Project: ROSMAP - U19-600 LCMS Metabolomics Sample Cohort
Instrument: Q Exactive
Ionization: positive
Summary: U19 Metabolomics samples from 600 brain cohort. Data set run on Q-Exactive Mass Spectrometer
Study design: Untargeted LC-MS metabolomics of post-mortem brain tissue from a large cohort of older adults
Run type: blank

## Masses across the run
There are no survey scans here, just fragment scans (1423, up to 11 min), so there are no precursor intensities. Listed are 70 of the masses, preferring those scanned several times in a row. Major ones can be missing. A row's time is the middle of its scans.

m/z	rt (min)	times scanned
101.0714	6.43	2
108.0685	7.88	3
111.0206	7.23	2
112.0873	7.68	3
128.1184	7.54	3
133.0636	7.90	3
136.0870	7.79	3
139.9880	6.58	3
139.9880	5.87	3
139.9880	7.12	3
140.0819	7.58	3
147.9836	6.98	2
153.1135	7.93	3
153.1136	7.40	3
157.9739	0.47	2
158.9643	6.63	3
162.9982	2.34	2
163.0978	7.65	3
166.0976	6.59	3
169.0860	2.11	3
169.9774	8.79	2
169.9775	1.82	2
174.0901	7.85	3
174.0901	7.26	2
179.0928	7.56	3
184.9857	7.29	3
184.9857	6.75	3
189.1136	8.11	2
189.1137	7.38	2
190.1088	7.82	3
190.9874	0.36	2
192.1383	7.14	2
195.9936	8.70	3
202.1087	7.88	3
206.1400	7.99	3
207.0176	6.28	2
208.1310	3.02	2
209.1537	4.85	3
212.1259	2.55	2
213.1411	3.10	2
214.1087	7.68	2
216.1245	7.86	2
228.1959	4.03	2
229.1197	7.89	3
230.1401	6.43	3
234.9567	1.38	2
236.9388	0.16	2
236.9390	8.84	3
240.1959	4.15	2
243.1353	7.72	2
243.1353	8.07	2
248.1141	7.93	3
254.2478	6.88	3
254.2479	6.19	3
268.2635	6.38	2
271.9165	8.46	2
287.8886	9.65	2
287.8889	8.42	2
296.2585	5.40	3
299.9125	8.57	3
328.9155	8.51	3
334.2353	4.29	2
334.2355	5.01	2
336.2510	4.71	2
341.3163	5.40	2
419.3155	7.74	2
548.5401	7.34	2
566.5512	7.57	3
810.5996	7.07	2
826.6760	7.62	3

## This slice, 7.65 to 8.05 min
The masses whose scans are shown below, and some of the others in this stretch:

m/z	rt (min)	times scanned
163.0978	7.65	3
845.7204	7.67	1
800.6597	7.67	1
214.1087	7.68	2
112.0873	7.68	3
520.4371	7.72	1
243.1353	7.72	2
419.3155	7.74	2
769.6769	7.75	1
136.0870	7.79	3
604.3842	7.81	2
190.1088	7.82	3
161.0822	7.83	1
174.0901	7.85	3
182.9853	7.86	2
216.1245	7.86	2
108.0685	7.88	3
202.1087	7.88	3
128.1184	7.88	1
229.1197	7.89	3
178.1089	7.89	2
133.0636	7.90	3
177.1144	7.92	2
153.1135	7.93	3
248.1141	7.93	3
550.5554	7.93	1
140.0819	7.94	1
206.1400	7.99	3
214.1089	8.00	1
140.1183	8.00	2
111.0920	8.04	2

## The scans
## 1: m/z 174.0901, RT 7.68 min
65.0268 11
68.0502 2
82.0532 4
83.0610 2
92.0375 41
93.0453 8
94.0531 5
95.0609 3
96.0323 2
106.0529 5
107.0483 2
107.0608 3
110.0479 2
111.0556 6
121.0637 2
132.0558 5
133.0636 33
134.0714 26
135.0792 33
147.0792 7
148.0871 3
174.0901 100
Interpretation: Losses from the precursor: HCN to 147.0792.

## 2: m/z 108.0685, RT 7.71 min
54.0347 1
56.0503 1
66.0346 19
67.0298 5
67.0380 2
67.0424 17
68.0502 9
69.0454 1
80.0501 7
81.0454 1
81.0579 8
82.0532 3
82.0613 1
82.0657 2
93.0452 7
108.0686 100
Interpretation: Losses from the precursor: HCN to 81.0579.

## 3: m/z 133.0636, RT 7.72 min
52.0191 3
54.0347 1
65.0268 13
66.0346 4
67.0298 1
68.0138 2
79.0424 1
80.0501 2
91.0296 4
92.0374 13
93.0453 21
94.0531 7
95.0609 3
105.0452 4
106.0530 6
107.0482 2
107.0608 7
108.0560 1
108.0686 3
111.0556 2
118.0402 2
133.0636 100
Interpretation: Losses from the precursor: HCN to 106.0530.

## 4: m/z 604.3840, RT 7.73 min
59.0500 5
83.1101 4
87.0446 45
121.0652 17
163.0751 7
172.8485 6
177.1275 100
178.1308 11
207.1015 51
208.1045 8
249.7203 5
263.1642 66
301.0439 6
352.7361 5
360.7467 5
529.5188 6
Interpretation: Likely Cc1cc(CCC(=O)OCCOCCOCCOC(=O)CCc2cc(C)c(O)c(C(C)(C)C)c2)cc(C(C)(C)C)c1O (C34H50O8, [M+NH4]+). Likely class: Benzene and substituted derivatives.
Fragment ions: 59.0500: C3H7O+ | 87.0446: C4H7O2+ | 121.0652: C8H9O+ | 163.0751: C10H11O2+ | 177.1275: C12H17O+ from *Cc1cc(C)c(O)c(C(C)(C)C)c1 | 207.1015: C12H15O3+ | 263.1642: C16H23O3+ from *CCOC(=O)CCc1cc(C)c(O)c(C(C)(C)C)c1
Structure candidates for C34H50O8 [M+NH4]+, most likely first: Cc1cc(CCC(=O)OCCOCCOCCOC(=O)CCc2cc(C)c(O)c(C(C)(C)C)c2)cc(C(C)(C)C)c1O: 84% | something else: 16%

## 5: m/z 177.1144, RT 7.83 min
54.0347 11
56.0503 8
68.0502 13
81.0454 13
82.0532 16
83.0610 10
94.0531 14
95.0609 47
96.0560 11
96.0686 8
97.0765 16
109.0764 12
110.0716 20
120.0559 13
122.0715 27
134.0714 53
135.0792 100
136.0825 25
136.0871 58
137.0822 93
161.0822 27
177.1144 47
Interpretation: No confident match or formula.

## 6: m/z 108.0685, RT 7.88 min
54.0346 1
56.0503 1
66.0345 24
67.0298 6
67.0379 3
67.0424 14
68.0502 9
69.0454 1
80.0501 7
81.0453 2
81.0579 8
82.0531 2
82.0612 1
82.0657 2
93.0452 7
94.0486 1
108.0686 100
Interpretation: Losses from the precursor: HCN to 81.0579.

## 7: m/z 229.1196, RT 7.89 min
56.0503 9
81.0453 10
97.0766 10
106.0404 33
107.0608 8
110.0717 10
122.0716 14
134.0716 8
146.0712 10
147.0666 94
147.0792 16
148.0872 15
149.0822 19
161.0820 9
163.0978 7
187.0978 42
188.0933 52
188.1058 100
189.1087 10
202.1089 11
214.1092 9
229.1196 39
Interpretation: Ion formula probably C11H13N6+. The call may need more than this one scan.
Fragment ions: 56.0503: C3H6N+ | 81.0453: C4H5N2+ | 97.0766: C5H9N2+ | 106.0404: C5H4N3+ | 107.0608: C6H7N2+ | 110.0717: C5H8N3+ | 122.0716: C6H8N3+ | 134.0716: C7H8N3+ (C4H5N3 lost) | 146.0712: C8H8N3+ (C3H5N3 lost) | 147.0666: C7H7N4+ (C4H6N2 lost) | 147.0792: C8H9N3+• | 148.0872: C8H10N3+ (C3H3N3 lost) | 149.0822: C7H9N4+ (C4H4N2 lost) | 161.0820: C8H9N4+ (C3H4N2 lost) | 163.0978: C8H11N4+ (C3H2N2 lost) | 187.0978: C10H11N4+ (CH2N2 lost) | 188.0933: C9H10N5+ (C2H3N lost) | 188.1058: C10H12N4+• | 202.1089: C10H12N5+ (HCN lost) | 229.1196: precursor

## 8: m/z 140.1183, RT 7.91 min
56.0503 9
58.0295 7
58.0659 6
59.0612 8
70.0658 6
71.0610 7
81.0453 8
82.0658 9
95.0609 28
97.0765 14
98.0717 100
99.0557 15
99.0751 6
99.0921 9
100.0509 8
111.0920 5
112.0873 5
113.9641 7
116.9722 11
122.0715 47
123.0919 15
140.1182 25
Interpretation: Likely formula C7H13N3 ([M+H]+, ion C7H14N3+).
Fragment ions: 56.0503: C3H6N+ (C4H8N2 lost) | 58.0659: C3H8N+ (C4H6N2 lost) | 59.0612: C2H7N2+ (C5H7N lost) | 70.0658: C4H8N+ (C3H6N2 lost) | 71.0610: C3H7N2+ (C4H7N lost) | 81.0453: C4H5N2+ (C3H9N lost) | 82.0658: C5H8N+ (C2H6N2 lost) | 95.0609: C5H7N2+ (C2H7N lost) | 97.0765: C5H9N2+ (C2H5N lost) | 98.0717: C4H8N3+ (C3H6 lost) | 99.0921: C5H11N2+ (C2H3N lost) | 111.0920: C6H11N2+ (CH3N lost) | 112.0873: C5H10N3+ (C2H4 lost) | 123.0919: C7H11N2+ (NH3 lost) | 140.1182: precursor

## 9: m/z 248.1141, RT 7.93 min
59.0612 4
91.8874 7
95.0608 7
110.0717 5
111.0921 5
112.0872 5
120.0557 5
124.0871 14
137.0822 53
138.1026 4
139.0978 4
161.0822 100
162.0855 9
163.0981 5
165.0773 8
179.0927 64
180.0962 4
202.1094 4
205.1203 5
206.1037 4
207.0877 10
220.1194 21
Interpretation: Ion formula probably C11H14N5O2+.
Fragment ions: 59.0612: C2H7N2+ | 95.0608: C5H7N2+ | 110.0717: C5H8N3+ | 111.0921: C6H11N2+ | 112.0872: C5H10N3+ | 120.0557: C6H6N3+ | 124.0871: C6H10N3+ | 137.0822: C6H9N4+ | 161.0822: C8H9N4+ (C3H5NO2 lost) | 163.0981: C8H11N4+ (C3H3NO2 lost) | 165.0773: C7H9N4O+ (C4H5NO lost) | 179.0927: C8H11N4O+ (C3H3NO lost) | 202.1094: C10H12N5+ (CH2O2 lost) | 207.0877: C9H11N4O2+ (C2H3N lost) | 220.1194: C10H14N5O+ (CO lost)

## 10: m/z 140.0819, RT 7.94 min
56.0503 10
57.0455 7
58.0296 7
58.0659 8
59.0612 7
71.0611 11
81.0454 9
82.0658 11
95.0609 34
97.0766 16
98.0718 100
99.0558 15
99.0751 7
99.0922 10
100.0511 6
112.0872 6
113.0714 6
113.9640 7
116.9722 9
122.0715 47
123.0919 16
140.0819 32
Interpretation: Likely formula C6H9N3O ([M+H]+, ion C6H10N3O+).
Fragment ions: 56.0503: C3H6N+ (C3H4N2O lost) | 57.0455: C2H5N2+ (C4H5NO lost) | 58.0296: C2H4NO+ (C4H6N2 lost) | 58.0659: C3H8N+ (C3H2N2O lost) | 59.0612: C2H7N2+ (C4H3NO lost) | 71.0611: C3H7N2+ (C3H3NO lost) | 81.0454: C4H5N2+ (C2H5NO lost) | 82.0658: C5H8N+ (CH2N2O lost) | 95.0609: C5H7N2+ (CH3NO lost) | 97.0766: C5H9N2+ (HNCO lost) | 98.0718: C4H8N3+ (C2H2O lost) | 99.0558: C4H7N2O+ (C2H3N lost) | 100.0511: C3H6N3O+ (C3H4 lost) | 112.0872: C5H10N3+ (CO lost) | 113.0714: C5H9N2O+ (HCN lost) | 122.0715: C6H8N3+ (H2O lost) | 140.0819: precursor

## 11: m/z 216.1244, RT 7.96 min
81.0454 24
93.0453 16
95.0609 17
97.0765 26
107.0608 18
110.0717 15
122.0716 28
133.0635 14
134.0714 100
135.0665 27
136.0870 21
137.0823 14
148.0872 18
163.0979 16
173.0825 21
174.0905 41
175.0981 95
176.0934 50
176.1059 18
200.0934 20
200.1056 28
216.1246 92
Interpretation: Composition C11H14N5+; not identified further. This scan alone may not settle the call.
Fragment ions: 81.0454: C4H5N2+ | 93.0453: C5H5N2+ | 95.0609: C5H7N2+ | 97.0765: C5H9N2+ | 107.0608: C6H7N2+ | 110.0717: C5H8N3+ | 122.0716: C6H8N3+ (C5H6N2 lost) | 133.0635: C7H7N3+• | 134.0714: C7H8N3+ (C4H6N2 lost) | 135.0665: C6H7N4+ (C5H7N lost) | 136.0870: C7H10N3+ (C4H4N2 lost) | 137.0823: C6H9N4+ (C5H5N lost) | 148.0872: C8H10N3+ (C3H4N2 lost) | 163.0979: C8H11N4+ (C3H3N lost) | 173.0825: C9H9N4+ (C2H5N lost) | 174.0905: C9H10N4+• | 175.0981: C9H11N4+ (C2H3N lost) | 176.0934: C8H10N5+ (C3H4 lost) | 176.1059: C9H12N4+• | 200.0934: C10H10N5+ (CH4 lost) | 200.1056: C11H12N4+• | 216.1246: precursor

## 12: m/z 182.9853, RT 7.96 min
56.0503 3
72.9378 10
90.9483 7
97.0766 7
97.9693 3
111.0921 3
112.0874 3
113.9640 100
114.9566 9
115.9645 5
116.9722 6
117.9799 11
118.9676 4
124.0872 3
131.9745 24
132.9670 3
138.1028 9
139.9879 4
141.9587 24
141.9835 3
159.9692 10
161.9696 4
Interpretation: Reads as inorganic or metal-containing ion.

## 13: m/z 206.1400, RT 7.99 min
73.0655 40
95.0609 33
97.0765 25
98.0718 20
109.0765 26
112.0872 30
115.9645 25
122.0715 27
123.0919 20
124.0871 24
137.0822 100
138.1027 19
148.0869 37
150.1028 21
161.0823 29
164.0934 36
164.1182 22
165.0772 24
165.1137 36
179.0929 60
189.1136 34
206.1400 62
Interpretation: Ion formula probably C10H16N5+.
Fragment ions: 95.0609: C5H7N2+ | 97.0765: C5H9N2+ | 98.0718: C4H8N3+ | 109.0765: C6H9N2+ (C4H7N3 lost) | 112.0872: C5H10N3+ (C5H6N2 lost) | 122.0715: C6H8N3+ (C4H8N2 lost) | 123.0919: C7H11N2+ (C3H5N3 lost) | 124.0871: C6H10N3+ (C4H6N2 lost) | 137.0822: C6H9N4+ (C4H7N lost) | 138.1027: C7H12N3+ (C3H4N2 lost) | 148.0869: C8H10N3+ (C2H6N2 lost) | 150.1028: C8H12N3+ (C2H4N2 lost) | 161.0823: C8H9N4+ (C2H7N lost) | 164.0934: C7H10N5+ (C3H6 lost) | 164.1182: C9H14N3+ (CH2N2 lost) | 165.1137: C8H13N4+ (C2H3N lost) | 189.1136: C10H13N4+ (NH3 lost) | 206.1400: precursor

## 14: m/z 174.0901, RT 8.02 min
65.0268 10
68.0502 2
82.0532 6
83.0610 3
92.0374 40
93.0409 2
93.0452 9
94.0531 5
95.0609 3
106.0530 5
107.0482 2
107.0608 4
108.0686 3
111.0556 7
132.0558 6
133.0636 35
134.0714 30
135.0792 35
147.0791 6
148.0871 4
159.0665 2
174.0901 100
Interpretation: Losses from the precursor: HCN to 147.0791.

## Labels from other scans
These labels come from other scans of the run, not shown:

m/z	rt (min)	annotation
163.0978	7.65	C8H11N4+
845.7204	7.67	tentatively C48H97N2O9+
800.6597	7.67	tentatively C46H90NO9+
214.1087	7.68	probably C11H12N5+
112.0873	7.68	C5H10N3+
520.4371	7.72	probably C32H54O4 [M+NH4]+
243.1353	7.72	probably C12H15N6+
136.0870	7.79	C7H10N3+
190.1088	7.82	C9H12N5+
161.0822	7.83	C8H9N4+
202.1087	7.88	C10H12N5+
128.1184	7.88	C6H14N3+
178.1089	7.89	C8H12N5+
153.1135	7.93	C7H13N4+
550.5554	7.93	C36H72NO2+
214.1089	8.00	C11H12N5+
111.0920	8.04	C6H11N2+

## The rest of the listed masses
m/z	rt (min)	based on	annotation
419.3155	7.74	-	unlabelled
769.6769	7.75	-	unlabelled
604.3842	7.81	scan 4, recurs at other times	likely Cc1cc(CCC(=O)OCCOCCOCCOC(=O)CCc2cc(C)c(O)c(C(C)(C)C)c2)cc(C(C)(C)C)c1O, C34H50O8 [M+NH4]+, usually a lab contaminant (perhaps background, or a peak's tail)
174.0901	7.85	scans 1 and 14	unlabelled
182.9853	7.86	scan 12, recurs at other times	probably an inorganic or metal-containing ion (perhaps background, or a peak's tail)
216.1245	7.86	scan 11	probably C11H14N5+
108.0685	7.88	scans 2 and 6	unlabelled
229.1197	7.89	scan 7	tentatively C11H13N6+
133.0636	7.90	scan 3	unlabelled
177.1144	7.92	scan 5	unlabelled
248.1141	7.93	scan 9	tentatively C11H14N5O2+
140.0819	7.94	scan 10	probably C6H9N3O [M+H]+
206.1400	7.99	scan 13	tentatively C10H16N5+
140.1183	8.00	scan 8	probably C7H13N3 [M+H]+